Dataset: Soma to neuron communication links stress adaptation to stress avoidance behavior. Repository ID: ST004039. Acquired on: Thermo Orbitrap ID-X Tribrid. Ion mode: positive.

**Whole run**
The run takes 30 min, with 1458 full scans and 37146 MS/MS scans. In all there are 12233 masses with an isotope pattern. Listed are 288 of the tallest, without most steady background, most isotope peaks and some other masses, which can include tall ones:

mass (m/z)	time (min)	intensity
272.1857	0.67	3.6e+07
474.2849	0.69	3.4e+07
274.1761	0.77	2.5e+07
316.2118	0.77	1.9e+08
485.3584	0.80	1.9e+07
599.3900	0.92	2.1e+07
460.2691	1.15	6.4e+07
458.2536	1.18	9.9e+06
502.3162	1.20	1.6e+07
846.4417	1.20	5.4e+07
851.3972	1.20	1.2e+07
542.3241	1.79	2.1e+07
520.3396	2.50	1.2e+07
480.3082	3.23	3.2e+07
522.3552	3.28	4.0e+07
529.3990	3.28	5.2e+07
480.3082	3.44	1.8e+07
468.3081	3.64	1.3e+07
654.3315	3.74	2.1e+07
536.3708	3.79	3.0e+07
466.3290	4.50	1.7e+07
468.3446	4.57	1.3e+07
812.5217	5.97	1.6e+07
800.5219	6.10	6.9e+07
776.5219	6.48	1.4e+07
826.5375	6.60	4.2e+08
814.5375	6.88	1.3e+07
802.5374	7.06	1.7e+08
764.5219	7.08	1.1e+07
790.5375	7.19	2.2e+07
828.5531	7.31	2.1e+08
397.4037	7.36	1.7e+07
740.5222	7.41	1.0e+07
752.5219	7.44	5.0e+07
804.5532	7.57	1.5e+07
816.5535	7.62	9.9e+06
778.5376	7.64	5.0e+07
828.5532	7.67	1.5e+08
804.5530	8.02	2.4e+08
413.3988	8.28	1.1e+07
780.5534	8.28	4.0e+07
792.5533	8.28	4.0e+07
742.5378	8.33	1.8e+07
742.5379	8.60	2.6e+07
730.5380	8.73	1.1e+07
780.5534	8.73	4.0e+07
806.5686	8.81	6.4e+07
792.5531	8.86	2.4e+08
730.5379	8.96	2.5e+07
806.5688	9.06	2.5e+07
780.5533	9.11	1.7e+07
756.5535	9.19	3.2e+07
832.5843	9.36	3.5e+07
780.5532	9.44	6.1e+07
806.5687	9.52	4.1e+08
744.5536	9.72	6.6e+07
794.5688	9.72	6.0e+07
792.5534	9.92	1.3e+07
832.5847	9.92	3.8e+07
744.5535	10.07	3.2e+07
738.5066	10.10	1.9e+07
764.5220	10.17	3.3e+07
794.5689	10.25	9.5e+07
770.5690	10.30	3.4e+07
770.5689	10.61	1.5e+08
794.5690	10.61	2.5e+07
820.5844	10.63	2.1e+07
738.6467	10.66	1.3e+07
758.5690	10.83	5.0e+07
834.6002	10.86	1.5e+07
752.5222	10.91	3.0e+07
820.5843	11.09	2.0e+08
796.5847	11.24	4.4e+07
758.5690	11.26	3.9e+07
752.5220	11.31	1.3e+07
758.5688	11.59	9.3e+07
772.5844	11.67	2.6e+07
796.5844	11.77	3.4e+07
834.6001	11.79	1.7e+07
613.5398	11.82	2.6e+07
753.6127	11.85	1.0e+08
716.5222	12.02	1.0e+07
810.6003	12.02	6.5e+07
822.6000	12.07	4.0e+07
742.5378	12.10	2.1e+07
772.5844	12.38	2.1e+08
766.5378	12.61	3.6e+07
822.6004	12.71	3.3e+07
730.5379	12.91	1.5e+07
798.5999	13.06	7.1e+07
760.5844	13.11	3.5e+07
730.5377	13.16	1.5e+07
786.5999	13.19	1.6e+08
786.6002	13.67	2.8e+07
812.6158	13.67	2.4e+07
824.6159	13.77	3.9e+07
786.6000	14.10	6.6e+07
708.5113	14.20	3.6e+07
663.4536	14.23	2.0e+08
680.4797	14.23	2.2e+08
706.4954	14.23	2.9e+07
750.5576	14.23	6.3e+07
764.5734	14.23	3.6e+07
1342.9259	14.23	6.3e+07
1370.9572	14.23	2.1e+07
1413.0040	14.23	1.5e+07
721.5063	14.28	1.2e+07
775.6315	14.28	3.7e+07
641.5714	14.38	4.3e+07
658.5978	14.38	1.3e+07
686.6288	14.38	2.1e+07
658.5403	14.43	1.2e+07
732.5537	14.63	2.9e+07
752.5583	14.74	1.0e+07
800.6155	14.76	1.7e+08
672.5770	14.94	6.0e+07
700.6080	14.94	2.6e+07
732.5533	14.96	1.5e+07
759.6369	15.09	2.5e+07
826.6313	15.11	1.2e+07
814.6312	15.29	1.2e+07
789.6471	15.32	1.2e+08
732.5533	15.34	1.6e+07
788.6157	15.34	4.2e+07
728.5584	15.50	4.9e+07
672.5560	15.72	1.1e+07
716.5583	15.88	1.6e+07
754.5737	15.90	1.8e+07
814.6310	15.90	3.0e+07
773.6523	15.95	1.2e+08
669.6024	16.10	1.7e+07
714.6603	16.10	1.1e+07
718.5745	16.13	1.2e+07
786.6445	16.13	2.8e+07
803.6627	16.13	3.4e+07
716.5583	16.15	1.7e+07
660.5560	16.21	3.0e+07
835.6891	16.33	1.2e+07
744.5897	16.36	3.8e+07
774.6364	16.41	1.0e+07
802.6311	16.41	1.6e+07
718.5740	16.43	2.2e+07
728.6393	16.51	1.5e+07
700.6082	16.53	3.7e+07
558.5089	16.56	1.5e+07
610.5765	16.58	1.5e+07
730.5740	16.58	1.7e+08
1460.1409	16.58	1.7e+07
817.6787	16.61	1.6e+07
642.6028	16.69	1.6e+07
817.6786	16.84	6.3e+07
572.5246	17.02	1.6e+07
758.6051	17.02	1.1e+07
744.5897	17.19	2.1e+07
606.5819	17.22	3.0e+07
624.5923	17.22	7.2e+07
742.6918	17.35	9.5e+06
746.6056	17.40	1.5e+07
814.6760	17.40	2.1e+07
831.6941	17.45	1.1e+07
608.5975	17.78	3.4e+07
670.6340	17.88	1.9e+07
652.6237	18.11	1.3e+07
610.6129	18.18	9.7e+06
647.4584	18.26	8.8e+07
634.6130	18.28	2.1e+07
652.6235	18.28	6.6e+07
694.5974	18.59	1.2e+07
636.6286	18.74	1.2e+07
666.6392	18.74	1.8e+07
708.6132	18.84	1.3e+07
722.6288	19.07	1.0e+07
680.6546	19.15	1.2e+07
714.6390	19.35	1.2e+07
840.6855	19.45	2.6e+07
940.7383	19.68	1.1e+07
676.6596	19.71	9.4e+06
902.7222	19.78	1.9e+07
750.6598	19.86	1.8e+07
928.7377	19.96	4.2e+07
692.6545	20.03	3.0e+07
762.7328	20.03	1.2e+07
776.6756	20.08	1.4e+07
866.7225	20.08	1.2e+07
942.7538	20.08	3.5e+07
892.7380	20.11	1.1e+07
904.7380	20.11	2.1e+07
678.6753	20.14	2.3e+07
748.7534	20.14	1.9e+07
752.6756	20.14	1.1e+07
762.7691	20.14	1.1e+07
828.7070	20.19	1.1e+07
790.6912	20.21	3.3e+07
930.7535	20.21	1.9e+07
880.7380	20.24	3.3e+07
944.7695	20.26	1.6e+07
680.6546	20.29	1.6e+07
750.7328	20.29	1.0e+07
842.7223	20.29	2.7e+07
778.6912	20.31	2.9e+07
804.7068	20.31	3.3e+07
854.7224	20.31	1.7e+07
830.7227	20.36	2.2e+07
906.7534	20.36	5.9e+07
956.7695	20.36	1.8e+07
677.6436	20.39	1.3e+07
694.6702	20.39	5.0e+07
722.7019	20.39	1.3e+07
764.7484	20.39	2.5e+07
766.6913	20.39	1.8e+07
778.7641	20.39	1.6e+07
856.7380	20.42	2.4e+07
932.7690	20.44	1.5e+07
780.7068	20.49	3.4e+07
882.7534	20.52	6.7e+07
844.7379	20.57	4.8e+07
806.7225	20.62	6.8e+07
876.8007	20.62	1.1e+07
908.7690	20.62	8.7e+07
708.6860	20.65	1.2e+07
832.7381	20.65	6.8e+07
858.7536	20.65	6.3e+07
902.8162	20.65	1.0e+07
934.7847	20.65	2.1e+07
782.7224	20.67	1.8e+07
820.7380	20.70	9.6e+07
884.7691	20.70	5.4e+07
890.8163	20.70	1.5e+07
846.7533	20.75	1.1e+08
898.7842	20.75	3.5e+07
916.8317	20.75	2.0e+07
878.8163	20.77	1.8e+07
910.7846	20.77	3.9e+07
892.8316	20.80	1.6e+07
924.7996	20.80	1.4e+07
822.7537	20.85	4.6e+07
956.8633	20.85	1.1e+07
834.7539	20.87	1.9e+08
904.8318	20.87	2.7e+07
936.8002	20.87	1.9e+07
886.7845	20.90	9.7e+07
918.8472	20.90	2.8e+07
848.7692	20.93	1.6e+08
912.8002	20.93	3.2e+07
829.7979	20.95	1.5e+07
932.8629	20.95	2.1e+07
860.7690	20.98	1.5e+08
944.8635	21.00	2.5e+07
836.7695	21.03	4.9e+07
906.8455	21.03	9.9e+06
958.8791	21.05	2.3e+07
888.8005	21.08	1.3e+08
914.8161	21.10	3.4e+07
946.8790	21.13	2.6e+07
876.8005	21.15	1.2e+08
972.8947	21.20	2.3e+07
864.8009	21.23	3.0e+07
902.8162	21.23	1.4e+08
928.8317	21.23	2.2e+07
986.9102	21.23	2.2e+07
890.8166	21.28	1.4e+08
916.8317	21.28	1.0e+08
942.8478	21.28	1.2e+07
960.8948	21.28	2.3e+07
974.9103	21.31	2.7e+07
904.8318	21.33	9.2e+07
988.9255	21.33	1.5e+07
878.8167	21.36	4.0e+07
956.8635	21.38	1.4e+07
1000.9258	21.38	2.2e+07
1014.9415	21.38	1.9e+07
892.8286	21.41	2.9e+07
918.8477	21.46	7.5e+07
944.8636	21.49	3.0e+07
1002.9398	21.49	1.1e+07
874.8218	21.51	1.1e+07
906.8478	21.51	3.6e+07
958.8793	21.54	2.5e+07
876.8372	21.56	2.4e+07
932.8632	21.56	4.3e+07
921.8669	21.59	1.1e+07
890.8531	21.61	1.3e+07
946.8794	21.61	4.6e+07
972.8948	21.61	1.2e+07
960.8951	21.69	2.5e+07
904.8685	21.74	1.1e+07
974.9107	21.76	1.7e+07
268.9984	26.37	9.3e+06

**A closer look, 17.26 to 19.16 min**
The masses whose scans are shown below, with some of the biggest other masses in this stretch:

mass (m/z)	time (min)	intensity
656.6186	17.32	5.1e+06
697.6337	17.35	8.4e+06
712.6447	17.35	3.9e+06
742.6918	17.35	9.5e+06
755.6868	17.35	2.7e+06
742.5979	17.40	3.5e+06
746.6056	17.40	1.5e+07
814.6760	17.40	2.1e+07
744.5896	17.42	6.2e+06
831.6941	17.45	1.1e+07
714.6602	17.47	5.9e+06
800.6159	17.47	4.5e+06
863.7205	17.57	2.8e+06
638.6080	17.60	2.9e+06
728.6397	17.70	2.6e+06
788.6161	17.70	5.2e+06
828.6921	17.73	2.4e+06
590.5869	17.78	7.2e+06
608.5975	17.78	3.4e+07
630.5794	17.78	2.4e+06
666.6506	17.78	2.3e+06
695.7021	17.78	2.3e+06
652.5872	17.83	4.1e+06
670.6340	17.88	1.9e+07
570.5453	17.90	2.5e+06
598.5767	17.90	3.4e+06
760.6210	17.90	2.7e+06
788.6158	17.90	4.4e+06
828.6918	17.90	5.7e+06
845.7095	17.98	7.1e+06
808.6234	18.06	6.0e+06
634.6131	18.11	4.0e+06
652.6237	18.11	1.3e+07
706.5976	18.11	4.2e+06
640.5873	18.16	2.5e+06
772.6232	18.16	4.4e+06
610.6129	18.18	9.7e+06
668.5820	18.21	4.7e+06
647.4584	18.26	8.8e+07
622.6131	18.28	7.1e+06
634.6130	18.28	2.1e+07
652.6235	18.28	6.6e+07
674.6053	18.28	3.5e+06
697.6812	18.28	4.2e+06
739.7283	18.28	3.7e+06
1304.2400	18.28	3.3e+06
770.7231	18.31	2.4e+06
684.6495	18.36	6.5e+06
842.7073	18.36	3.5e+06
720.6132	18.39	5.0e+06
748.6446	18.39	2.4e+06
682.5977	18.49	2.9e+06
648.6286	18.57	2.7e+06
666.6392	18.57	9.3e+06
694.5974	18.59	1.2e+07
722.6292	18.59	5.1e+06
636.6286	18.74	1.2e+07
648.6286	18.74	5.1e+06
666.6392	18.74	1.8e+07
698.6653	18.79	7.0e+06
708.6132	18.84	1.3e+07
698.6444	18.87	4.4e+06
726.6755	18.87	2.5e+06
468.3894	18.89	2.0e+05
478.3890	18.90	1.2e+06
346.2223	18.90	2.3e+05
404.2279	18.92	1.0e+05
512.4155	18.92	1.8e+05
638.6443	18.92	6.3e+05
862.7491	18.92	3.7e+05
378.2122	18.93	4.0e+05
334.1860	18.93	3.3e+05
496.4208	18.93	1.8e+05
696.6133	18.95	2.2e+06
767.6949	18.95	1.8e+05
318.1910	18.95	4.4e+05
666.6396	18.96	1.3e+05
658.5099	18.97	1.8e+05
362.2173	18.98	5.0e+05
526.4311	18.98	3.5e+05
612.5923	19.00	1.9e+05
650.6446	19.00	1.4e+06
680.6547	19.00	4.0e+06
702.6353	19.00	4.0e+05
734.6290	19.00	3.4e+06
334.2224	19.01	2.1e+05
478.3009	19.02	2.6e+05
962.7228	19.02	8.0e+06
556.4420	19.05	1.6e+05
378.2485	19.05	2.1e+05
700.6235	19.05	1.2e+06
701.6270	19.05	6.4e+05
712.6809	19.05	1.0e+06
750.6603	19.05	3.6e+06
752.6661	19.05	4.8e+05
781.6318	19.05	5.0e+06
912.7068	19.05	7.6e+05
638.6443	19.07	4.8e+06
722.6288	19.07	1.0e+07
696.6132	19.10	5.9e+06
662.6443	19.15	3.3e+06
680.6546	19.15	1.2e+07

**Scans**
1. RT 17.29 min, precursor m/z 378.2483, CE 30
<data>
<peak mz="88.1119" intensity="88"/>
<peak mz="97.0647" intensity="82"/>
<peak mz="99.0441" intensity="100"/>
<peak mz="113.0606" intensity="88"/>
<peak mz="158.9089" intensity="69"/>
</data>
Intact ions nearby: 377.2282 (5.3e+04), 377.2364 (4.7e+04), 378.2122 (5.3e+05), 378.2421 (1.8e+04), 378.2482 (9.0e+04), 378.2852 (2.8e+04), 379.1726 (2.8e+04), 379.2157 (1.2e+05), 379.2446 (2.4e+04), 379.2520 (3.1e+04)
Ion formula C18H36NO7+; adduct and structure open. A better scan would help confirm this. Confidence 0.97. The spectrum may be mixed.

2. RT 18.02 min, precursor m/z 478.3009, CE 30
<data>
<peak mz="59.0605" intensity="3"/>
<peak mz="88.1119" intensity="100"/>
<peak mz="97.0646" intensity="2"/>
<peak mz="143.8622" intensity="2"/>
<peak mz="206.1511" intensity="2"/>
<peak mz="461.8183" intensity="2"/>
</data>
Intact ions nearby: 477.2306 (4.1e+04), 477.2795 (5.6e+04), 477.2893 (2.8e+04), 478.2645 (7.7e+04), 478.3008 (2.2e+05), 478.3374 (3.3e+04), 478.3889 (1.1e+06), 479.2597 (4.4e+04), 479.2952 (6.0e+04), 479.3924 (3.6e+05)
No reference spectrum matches. Tentative formulas, best first: C23H44NO9+, score 0.66. Small ions: 88.1119 C5H14N+. The spectrum may be mixed.

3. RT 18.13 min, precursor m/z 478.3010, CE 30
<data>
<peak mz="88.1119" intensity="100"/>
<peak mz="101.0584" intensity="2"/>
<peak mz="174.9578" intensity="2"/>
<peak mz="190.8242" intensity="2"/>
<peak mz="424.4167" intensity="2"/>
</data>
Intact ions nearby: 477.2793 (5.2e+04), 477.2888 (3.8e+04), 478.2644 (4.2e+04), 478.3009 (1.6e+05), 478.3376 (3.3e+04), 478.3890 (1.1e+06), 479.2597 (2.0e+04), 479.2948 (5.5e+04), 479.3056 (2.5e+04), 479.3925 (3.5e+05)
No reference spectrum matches. Tentative formulas, best first: C23H44NO9+, score 0.45. Small ions: 88.1119 C5H14N+. The spectrum may be mixed.

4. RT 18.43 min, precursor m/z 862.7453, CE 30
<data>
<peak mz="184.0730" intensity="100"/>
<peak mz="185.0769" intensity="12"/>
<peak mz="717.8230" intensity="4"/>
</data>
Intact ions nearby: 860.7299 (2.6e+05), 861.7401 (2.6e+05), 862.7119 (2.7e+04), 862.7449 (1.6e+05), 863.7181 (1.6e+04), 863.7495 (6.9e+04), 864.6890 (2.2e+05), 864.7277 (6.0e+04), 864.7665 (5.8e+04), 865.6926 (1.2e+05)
Lipid SM 44:0;O3 (C49H101N2O7P, [M+H]+); chains and positions are not fixed. The selected precursor is its M+1 isotope peak. Confidence 0.92.

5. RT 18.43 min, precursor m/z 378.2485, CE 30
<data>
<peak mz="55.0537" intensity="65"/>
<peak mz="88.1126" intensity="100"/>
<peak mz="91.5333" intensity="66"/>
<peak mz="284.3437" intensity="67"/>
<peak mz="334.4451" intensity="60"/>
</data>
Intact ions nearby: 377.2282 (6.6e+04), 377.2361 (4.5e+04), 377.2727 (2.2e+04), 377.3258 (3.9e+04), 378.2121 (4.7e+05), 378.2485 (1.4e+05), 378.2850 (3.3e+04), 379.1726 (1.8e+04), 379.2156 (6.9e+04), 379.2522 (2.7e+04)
Best ion formula, uncertain: C18H36NO7+. Much of the strong signal is not assigned to this ion. The spectrum may be mixed.

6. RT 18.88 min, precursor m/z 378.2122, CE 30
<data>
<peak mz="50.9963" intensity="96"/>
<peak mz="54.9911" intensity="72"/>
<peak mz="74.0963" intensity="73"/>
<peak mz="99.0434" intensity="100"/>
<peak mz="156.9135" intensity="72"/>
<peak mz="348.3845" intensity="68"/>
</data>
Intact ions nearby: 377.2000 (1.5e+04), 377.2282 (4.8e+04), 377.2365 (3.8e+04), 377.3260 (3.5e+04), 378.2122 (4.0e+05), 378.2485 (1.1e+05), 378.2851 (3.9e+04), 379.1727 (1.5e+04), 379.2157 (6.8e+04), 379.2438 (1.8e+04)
Ion formula C17H32NO8+; adduct and structure open. A better scan would help confirm this. Much of the strong signal is not assigned to this ion.

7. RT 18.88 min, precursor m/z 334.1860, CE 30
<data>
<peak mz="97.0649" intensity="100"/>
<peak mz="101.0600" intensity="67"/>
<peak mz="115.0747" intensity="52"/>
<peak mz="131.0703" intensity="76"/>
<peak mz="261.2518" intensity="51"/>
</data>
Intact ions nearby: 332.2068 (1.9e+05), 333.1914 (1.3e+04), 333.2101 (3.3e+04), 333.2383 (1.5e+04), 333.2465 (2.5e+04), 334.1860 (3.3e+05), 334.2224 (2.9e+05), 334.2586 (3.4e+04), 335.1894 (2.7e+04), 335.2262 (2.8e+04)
Best ion formula, uncertain: C15H28NO7+. A better scan would help confirm this. Confidence 0.81.

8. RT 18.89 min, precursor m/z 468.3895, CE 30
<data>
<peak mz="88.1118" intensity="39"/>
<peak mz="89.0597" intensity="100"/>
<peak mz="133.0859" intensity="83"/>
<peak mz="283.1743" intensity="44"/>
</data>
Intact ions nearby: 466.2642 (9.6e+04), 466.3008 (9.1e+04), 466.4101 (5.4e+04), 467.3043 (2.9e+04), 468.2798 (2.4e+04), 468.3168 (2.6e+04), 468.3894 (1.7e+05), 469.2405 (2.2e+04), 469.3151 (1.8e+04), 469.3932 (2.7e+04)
Best ion formula, uncertain: C24H54NO7+. Confidence 0.64.

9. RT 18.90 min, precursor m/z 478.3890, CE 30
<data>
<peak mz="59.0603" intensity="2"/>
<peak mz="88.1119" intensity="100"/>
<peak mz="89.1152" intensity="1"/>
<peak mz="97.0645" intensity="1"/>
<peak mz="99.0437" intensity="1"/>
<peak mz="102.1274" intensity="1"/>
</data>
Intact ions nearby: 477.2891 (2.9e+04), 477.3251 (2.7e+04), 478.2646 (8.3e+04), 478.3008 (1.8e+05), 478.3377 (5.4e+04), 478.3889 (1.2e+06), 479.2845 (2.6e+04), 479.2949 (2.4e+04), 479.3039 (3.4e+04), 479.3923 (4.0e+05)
Ion formula C29H52NO4+; adduct and structure open. Confidence 0.97.

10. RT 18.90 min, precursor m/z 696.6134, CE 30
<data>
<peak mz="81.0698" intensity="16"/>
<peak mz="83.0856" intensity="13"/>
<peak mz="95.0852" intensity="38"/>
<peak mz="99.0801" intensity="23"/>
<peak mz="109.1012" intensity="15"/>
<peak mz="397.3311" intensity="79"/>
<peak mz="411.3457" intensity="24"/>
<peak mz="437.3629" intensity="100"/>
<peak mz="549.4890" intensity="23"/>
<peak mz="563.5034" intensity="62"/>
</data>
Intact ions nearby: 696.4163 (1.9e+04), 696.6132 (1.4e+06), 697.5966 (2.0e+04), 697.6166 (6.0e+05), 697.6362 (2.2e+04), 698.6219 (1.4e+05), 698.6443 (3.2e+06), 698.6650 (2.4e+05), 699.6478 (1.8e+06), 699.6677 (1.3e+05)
Peaks explained: 563.5034 C36H67O4+, 437.3629 C27H49O4+, 397.3311 C24H45O4+. [M+NH4]+ of TG 39:1, C42H78O6 (rule-based lipid annotation).

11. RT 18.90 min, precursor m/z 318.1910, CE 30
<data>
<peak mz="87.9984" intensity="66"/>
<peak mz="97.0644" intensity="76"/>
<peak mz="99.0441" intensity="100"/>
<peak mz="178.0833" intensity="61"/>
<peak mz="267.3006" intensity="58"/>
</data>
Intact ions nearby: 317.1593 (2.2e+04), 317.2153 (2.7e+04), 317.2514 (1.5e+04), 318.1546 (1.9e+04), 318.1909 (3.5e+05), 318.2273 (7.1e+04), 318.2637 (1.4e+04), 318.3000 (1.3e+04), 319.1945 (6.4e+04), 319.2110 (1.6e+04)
Best ion formula, uncertain: C15H28NO6+. A better scan would help confirm this. Confidence 0.85.

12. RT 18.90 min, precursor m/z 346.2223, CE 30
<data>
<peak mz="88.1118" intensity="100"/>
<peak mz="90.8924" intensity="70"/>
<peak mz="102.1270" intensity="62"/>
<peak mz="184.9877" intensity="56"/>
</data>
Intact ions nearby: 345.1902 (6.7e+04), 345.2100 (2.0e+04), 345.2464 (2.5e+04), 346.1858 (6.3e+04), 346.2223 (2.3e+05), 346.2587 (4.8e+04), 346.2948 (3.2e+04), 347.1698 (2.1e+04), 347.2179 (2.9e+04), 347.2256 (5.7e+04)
Best ion formula, uncertain: C17H32NO6+. A better scan would help confirm this. Confidence 0.88.
Chance of each structure for C17H28O6 [M+NH4]+: CCCCCCCCCCC(C(=O)O)C1(C(=O)O)CCC(=O)O1 21%; not listed 79%

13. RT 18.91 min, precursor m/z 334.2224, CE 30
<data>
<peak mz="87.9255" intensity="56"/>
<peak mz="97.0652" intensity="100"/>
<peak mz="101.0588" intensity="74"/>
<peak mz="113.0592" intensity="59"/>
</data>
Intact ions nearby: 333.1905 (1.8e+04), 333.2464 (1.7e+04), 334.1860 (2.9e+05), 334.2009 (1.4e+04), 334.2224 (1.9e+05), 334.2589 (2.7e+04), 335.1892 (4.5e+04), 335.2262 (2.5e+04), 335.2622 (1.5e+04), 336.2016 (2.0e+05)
Assigned product ions: 113.0592 C6H9O2+, 101.0588 C5H9O2+, 97.0652 C6H9O+. Ion formula C16H32NO6+; adduct and structure open. Confidence 0.90.

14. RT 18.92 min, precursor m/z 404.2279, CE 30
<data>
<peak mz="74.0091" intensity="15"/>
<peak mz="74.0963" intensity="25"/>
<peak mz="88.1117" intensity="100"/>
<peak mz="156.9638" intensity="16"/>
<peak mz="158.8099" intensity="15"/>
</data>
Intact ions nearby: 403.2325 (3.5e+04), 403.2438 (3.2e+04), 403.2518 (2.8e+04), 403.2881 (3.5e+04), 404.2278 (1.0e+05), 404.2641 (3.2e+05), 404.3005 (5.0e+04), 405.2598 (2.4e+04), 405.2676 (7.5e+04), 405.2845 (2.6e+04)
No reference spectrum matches. No formula scored well. Small ions: 88.1117 C5H14N+, 74.0963 C4H12N+. The spectrum may be mixed.

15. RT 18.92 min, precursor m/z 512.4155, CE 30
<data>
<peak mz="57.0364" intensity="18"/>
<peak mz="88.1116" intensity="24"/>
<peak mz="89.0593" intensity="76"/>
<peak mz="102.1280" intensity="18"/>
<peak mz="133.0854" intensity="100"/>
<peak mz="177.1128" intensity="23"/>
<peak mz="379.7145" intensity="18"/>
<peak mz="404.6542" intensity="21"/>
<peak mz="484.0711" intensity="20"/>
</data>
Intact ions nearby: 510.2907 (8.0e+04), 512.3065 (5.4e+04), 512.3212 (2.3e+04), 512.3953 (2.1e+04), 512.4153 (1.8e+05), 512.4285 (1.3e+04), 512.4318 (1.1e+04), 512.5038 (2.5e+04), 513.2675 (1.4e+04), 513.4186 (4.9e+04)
Ion formula C26H58NO8+; adduct and structure open. Confidence 0.99.

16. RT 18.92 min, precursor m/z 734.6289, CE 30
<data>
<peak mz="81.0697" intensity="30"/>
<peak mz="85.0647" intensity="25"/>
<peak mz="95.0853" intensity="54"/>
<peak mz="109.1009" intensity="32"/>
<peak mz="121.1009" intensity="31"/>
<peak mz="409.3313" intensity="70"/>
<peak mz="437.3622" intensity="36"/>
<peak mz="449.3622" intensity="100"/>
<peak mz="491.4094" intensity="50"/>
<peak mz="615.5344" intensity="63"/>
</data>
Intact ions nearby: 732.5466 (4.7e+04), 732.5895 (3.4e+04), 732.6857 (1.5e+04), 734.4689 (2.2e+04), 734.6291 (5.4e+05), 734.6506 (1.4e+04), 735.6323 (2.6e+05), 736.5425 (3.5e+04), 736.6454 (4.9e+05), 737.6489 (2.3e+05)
Ion formula C45H84NO6+; adduct and structure open. Confidence 1.00.

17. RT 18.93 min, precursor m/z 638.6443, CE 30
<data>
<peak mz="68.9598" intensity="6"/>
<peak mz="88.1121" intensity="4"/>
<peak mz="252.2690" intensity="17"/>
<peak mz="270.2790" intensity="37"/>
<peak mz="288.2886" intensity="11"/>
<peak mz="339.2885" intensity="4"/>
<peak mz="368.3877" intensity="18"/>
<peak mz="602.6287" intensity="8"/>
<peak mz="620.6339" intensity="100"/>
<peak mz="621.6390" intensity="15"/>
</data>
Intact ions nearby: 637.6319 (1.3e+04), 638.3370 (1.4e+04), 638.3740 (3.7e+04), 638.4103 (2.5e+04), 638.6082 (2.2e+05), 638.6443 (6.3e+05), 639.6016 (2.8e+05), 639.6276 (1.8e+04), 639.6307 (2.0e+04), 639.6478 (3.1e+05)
Fragments: 620.6339 C41H82NO2+, 270.2790 C17H36NO+. Likely formula C41H83NO3 ([M+H]+, ion C41H84NO3+). Confidence 1.00.

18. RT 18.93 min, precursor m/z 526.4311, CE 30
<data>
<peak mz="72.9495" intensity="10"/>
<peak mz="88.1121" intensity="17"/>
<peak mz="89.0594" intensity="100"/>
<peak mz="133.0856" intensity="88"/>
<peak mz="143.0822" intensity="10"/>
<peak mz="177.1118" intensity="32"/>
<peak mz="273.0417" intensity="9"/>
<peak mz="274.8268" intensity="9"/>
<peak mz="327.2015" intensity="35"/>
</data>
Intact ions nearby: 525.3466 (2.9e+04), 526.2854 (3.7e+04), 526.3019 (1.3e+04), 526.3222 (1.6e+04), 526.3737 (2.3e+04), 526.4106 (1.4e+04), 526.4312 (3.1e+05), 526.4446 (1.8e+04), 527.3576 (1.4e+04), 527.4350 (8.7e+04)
Likely formula C27H56O8 ([M+NH4]+, ion C27H60NO8+). Confidence 0.96.
Chance of each structure for C27H56O8 [M+NH4]+: CCCCCCCCCCCCCOCCOCCOCCOCCOCCOCCOCCO 19%; CCCCCCCCCCCC(C)OCCOCCOCCOCCOCCOCCOCCO (in silico) 10%; not listed 71%

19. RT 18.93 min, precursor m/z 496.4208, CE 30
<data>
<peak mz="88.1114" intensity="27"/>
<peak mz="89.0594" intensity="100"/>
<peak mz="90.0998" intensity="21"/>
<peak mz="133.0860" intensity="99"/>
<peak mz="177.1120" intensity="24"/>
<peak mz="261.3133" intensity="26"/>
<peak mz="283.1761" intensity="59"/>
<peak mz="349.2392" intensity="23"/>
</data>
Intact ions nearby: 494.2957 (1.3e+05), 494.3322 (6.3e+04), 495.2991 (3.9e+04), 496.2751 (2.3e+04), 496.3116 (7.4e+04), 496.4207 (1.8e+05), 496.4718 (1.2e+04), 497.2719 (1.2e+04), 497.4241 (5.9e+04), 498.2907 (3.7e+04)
Ion formula C26H58NO7+; adduct and structure open. Confidence 0.92.

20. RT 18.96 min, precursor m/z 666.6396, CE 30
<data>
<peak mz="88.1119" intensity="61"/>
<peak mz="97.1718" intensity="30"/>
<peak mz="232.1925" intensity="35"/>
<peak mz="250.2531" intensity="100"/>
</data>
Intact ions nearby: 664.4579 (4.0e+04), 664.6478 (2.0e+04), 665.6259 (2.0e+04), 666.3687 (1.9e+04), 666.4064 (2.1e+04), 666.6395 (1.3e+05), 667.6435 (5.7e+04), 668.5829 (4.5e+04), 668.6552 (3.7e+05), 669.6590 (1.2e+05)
Best ion formula, uncertain: C42H84NO4+. A better scan would help confirm this. Confidence 0.80.

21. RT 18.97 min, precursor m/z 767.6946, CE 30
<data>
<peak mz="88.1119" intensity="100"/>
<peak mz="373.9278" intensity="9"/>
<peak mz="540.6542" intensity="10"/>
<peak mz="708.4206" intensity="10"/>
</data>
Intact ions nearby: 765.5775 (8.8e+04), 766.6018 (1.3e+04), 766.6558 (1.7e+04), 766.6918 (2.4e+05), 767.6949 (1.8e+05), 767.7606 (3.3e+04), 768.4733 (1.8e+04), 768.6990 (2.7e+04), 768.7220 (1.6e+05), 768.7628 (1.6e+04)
Best ion formula, uncertain: C47H92NO6+. The selected precursor is its M+1 isotope peak. Confidence 0.87.

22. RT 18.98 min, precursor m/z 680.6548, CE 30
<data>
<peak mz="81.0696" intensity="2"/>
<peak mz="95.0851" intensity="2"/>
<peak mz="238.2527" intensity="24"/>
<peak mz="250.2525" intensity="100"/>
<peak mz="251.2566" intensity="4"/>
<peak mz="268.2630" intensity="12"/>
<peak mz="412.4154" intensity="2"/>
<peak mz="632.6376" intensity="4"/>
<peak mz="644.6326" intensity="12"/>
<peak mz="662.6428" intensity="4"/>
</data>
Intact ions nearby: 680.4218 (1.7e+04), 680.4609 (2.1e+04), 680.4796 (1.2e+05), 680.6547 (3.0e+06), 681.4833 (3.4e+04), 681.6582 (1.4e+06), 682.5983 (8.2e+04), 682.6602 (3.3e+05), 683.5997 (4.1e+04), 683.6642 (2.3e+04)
Assigned ions: 662.6428 C43H84NO3+, 644.6326 C43H82NO2+, 268.2630 C17H34NO+, 250.2525 C17H32N+, 238.2527 C16H32N+. Ion formula C43H86NO4+; adduct and structure open. Confidence 1.00. Class: Sphingolipids.

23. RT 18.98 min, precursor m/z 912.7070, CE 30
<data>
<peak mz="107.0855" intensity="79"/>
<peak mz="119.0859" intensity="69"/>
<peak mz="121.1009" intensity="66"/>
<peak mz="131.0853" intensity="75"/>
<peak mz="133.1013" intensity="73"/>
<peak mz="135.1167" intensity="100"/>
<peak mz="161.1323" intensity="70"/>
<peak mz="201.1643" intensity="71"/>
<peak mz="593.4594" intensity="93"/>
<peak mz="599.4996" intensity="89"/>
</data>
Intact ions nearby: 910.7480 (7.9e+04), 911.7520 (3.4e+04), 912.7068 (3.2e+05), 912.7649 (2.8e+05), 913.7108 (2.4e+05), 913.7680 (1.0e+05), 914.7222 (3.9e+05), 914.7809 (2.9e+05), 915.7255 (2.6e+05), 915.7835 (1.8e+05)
Ion formula C59H94NO6+; adduct and structure open. Confidence 1.00.

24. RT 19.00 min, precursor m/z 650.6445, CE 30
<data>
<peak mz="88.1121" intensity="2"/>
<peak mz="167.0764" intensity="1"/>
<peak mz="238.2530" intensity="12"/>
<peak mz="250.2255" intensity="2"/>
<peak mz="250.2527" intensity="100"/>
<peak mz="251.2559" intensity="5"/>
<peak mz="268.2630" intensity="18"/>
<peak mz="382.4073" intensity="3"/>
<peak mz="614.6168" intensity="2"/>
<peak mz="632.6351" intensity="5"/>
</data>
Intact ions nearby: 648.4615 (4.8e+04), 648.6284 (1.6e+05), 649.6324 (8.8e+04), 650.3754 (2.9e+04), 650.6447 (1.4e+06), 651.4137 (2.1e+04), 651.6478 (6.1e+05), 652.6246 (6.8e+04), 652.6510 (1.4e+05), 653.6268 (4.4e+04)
Likely formula C42H83NO3 ([M+H]+, ion C42H84NO3+). Confidence 0.99.

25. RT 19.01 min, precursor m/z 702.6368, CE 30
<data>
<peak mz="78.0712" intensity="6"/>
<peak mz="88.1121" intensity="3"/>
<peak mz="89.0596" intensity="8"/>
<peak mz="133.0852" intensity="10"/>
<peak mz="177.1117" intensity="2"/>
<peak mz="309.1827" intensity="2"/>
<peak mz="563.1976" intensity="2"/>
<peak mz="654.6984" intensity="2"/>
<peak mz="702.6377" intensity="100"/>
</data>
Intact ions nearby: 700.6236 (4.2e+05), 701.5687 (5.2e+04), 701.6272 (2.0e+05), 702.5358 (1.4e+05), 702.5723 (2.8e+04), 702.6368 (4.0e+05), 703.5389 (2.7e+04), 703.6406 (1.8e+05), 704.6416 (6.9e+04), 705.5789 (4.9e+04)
Probably Cer 43:1;O3, C43H85NO4, as [M+Na]+. Another ion of the same compound would help confirm this. Confidence 0.90.

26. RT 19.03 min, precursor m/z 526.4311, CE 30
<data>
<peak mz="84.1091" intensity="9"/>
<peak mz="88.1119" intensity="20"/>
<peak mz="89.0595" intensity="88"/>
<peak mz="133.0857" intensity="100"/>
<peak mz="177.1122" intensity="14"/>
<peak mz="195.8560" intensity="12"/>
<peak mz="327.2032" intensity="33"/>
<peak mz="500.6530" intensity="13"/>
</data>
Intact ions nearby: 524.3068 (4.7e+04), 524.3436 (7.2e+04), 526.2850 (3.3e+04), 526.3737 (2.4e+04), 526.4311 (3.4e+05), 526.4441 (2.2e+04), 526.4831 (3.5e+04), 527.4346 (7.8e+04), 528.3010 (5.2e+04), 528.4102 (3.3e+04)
Likely formula C27H56O8 ([M+NH4]+, ion C27H60NO8+). Confidence 0.96. Class: Organooxygen compounds.
Chance of each structure for C27H56O8 [M+NH4]+: CCCCCCCCCCCCCOCCOCCOCCOCCOCCOCCOCCO 19%; CCCCCCCCCCCC(C)OCCOCCOCCOCCOCCOCCOCCO (in silico) 10%; not listed 71%

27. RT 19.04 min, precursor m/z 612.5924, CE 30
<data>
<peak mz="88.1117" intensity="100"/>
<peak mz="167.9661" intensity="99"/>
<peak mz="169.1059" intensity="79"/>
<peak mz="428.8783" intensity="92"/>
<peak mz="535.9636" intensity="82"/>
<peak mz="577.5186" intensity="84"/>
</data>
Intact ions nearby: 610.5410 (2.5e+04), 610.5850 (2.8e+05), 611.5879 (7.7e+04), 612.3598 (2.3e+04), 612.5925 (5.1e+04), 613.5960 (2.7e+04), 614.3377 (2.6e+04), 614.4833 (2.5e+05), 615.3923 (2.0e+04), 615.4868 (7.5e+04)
Best ion formula, uncertain: C38H78NO4+. Much of the strong signal is not assigned to this ion.

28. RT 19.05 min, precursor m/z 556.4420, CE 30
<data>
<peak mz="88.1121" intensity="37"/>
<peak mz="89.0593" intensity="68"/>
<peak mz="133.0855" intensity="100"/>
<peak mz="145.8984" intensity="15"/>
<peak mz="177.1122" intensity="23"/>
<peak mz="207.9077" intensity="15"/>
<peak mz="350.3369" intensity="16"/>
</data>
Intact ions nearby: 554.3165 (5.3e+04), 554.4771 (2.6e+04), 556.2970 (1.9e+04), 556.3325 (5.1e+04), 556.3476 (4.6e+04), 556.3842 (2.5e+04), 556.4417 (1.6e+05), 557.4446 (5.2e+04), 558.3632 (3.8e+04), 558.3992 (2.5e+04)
Ion formula C28H62NO9+; adduct and structure open. Confidence 1.00.

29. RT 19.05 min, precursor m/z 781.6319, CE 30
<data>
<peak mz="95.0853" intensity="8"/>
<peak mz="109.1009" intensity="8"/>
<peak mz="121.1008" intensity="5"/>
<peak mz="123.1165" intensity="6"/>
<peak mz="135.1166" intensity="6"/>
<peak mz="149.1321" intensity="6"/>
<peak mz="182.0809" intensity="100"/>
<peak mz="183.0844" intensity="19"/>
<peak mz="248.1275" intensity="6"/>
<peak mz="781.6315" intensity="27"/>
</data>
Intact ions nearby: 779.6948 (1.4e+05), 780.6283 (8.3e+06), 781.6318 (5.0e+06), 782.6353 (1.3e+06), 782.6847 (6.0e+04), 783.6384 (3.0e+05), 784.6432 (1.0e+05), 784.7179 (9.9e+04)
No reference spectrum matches. No formula scored well. Small ions: 149.1321 C11H17+, 135.1166 C10H15+, 123.1165 C9H15+, 109.1009 C8H13+, 95.0853 C7H11+.

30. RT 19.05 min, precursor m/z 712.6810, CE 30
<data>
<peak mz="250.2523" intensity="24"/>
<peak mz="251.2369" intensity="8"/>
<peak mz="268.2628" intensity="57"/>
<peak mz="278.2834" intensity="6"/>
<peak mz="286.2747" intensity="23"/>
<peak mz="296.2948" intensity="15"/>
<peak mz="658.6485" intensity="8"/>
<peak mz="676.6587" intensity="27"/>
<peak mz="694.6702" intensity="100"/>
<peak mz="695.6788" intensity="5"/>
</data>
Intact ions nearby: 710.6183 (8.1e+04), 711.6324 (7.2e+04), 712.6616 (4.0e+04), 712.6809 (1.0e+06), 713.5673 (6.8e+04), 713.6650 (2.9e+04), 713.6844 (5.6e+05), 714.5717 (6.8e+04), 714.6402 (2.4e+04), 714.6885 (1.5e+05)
Likely formula C44H89NO5 ([M+H]+, ion C44H90NO5+). Confidence 0.98. Class: Sphingolipids.

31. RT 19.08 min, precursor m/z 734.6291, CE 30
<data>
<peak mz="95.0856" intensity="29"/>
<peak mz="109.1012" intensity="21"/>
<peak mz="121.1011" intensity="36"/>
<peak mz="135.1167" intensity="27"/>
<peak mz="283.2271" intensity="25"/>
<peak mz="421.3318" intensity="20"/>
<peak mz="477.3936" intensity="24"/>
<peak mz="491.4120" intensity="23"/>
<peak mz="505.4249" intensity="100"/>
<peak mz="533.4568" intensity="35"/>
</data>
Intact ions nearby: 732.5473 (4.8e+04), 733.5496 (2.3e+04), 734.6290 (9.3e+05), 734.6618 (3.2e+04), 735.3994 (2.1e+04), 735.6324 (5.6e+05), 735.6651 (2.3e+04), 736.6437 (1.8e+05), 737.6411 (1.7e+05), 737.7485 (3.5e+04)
Likely formula C45H80O6 ([M+NH4]+, ion C45H84NO6+). Confidence 1.00.

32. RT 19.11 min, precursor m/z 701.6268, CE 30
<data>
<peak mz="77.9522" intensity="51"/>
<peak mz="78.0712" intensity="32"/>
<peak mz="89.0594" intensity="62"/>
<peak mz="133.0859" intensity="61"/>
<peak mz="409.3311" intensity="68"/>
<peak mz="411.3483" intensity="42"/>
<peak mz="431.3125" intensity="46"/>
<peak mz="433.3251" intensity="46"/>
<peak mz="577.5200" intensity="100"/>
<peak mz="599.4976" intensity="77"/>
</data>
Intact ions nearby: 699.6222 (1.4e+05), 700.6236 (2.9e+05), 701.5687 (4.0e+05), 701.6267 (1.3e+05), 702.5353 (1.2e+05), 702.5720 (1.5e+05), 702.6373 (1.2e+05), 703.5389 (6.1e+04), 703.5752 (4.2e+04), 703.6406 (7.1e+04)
Best ion formula, uncertain: C45H82NO4+. The selected precursor is its M+1 isotope peak. The spectrum may be mixed.

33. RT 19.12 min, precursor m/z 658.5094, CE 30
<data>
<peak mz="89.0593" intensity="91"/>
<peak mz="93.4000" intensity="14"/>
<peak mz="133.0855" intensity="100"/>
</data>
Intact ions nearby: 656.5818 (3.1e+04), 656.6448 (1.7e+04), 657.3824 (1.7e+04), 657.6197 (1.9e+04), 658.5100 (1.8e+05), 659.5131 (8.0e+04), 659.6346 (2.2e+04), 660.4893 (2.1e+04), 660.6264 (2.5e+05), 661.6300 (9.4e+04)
Best ion formula, uncertain: C33H72NO11+. Confidence 0.61.
Chance of each structure for C33H68O11 [M+NH4]+: C13-Alcohol-10-ethoxylate, CCCCCCCCCCCCCOCCOCCOCCOCCOCCOCCOCCOCCOCCOCCO 10%; not listed 90%

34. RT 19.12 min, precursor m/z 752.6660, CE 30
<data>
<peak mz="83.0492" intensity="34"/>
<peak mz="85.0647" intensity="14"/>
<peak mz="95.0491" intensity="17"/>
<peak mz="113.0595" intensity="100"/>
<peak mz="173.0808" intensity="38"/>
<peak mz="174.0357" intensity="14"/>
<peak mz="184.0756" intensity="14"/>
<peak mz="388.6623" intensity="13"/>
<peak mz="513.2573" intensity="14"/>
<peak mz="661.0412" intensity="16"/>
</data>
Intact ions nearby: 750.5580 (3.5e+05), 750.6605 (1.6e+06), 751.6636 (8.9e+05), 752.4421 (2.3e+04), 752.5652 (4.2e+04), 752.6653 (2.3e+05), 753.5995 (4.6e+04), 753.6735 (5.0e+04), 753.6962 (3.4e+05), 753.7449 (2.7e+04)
Best ion formula, uncertain: C46H88NO6+.

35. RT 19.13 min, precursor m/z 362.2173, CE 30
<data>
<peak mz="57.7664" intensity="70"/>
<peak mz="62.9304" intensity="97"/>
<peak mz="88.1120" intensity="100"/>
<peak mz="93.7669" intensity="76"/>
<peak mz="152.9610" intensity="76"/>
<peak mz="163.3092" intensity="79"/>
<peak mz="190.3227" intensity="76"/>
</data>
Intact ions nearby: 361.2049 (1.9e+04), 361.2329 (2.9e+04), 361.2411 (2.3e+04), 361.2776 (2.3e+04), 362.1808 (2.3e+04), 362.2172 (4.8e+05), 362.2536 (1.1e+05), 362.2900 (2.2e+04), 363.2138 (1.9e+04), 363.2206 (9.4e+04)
Best ion formula, uncertain: C17H32NO7+. A better scan would help confirm this. Much of the strong signal is not assigned to this ion.

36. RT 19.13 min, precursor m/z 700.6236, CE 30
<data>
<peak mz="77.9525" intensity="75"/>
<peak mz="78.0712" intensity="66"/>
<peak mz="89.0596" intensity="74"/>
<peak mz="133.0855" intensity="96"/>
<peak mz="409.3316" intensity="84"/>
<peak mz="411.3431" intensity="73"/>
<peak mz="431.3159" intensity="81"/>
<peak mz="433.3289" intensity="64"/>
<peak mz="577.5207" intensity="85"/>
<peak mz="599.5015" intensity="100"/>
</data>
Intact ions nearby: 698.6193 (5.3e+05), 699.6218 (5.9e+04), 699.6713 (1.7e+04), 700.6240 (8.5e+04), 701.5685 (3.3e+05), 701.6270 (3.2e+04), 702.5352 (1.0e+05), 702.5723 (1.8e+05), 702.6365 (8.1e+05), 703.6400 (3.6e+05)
Best ion formula, uncertain: C45H82NO4+. A better scan would help confirm this.

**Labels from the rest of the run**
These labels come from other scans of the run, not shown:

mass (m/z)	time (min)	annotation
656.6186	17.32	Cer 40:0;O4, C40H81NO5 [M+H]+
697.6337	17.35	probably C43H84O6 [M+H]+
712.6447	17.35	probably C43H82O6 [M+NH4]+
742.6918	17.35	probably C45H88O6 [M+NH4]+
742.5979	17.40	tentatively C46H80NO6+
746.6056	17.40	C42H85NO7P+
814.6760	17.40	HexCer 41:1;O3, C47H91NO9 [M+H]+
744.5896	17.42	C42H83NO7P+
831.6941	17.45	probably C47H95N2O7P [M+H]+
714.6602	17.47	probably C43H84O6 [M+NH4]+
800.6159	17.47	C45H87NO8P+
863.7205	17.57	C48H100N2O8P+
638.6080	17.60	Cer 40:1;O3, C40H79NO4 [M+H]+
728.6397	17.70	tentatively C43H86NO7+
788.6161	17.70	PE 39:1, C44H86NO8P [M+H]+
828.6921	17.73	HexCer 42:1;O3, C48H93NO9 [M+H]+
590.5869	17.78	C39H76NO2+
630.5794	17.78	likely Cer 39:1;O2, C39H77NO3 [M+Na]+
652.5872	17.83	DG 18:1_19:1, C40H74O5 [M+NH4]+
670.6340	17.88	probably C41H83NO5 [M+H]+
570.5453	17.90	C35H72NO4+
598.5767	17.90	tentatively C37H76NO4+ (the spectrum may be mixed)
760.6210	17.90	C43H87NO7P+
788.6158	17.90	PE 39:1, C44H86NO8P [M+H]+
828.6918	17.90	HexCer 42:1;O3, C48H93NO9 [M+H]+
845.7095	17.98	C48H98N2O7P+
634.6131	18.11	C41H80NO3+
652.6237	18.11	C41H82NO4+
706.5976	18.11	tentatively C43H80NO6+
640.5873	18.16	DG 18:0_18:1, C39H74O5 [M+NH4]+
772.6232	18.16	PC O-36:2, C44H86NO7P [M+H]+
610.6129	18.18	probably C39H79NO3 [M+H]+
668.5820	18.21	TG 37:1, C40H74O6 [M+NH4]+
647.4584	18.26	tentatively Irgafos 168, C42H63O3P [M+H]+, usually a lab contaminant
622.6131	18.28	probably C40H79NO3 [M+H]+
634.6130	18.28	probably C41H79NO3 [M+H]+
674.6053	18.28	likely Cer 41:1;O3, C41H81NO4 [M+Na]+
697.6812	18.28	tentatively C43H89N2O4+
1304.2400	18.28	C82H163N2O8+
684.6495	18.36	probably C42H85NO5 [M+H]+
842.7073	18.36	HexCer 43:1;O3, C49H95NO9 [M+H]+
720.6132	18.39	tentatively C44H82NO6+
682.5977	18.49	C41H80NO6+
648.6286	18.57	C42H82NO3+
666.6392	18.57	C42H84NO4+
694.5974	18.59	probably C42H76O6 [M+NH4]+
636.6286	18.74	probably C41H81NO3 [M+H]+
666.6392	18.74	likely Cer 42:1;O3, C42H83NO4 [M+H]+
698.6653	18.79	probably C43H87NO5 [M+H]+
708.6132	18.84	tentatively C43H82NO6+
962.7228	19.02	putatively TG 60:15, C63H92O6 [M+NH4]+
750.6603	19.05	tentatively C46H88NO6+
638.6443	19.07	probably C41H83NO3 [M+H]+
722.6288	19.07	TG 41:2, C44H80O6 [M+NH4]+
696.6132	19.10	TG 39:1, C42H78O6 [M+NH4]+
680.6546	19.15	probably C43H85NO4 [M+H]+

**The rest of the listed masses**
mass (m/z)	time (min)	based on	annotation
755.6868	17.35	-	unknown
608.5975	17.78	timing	probably [M+H]+ of the molecule that gives 630.5794 (likely Cer 39:1;O2)
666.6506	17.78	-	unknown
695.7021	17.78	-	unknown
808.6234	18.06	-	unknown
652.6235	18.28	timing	probably [M+H]+ of the molecule that gives 674.6053 (likely Cer 41:1;O3)
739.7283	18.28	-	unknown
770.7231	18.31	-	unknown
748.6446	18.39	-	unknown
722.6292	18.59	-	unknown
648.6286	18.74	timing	probably [M+H-H2O]+ of the molecule that gives 666.6392 (likely Cer 42:1;O3)
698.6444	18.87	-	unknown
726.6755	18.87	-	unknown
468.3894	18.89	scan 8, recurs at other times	tentatively C24H54NO7+ (perhaps background, or a peak's tail)
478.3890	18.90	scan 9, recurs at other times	C29H52NO4+ (perhaps background, or a peak's tail)
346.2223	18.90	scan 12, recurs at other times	tentatively C17H32NO6+ (perhaps background, or a peak's tail)
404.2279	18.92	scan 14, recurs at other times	unknown (perhaps background, or a peak's tail)
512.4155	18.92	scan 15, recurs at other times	C26H58NO8+ (perhaps background, or a peak's tail)
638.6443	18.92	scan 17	probably C41H83NO3 [M+H]+
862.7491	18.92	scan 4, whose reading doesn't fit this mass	unknown
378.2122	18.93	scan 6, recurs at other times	probably C17H32NO8+ (the spectrum may be mixed) (perhaps background, or a peak's tail)
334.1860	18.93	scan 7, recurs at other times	tentatively C15H28NO7+ (perhaps background, or a peak's tail)
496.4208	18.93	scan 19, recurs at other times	C26H58NO7+ (perhaps background, or a peak's tail)
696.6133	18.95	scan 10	TG 39:1, C42H78O6 [M+NH4]+
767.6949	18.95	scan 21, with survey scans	probably an isotope peak of 766.6917
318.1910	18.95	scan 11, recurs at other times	tentatively C15H28NO6+ (perhaps background, or a peak's tail)
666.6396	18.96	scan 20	tentatively C42H84NO4+
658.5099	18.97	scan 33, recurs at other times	tentatively C33H72NO11+ (perhaps background, or a peak's tail)
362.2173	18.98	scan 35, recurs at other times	tentatively C17H32NO7+ (the spectrum may be mixed) (perhaps background, or a peak's tail)
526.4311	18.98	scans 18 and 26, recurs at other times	probably C27H56O8 [M+NH4]+ (perhaps background, or a peak's tail)
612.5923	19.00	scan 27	tentatively C38H78NO4+ (the spectrum may be mixed)
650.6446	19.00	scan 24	probably C42H83NO3 [M+H]+
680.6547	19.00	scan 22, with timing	probably [M+H]+ of the molecule that gives 702.6353 (likely Cer 43:1;O3)
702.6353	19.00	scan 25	likely Cer 43:1;O3, C43H85NO4 [M+Na]+
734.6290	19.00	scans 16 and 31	probably C45H80O6 [M+NH4]+
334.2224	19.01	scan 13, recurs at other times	C16H32NO6+ (perhaps background, or a peak's tail)
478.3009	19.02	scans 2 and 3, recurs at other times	unknown (perhaps background, or a peak's tail)
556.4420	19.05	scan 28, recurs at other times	C28H62NO9+ (perhaps background, or a peak's tail)
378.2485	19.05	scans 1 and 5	probably C18H36NO7+ (the spectrum may be mixed)
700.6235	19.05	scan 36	tentatively C45H82NO4+
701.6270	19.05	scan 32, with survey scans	probably an isotope peak of 700.6235
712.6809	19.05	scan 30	probably C44H89NO5 [M+H]+
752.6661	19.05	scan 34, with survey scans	probably an isotope peak of 750.6603
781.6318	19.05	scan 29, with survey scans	probably an isotope peak of 780.6284
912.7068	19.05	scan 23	C59H94NO6+
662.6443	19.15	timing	probably [M+H-H2O]+ of the molecule that gives 680.6546 (C43H85NO4)

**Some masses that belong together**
- At 17.78 min, 2 masses probably come from one molecule, likely Cer 39:1;O2 (C39H77NO3): 630.5794 [M+Na]+ and 608.5975 [M+H]+.
- At 18.28 min, 2 masses probably come from one molecule, likely Cer 41:1;O3 (C41H81NO4): 674.6053 [M+Na]+ and 652.6235 [M+H]+.
- At 18.74 min, 2 masses probably come from one molecule, likely Cer 42:1;O3 (C42H83NO4): 666.6392 [M+H]+ and 648.6286 [M+H-H2O]+.
- At 19.00 min, 2 masses probably come from one molecule, likely Cer 43:1;O3 (C43H85NO4): 702.6353 [M+Na]+ and 680.6547 [M+H]+.
- At 19.15 min, 2 masses probably come from one molecule, C43H85NO4: 680.6546 [M+H]+ and 662.6443 [M+H-H2O]+.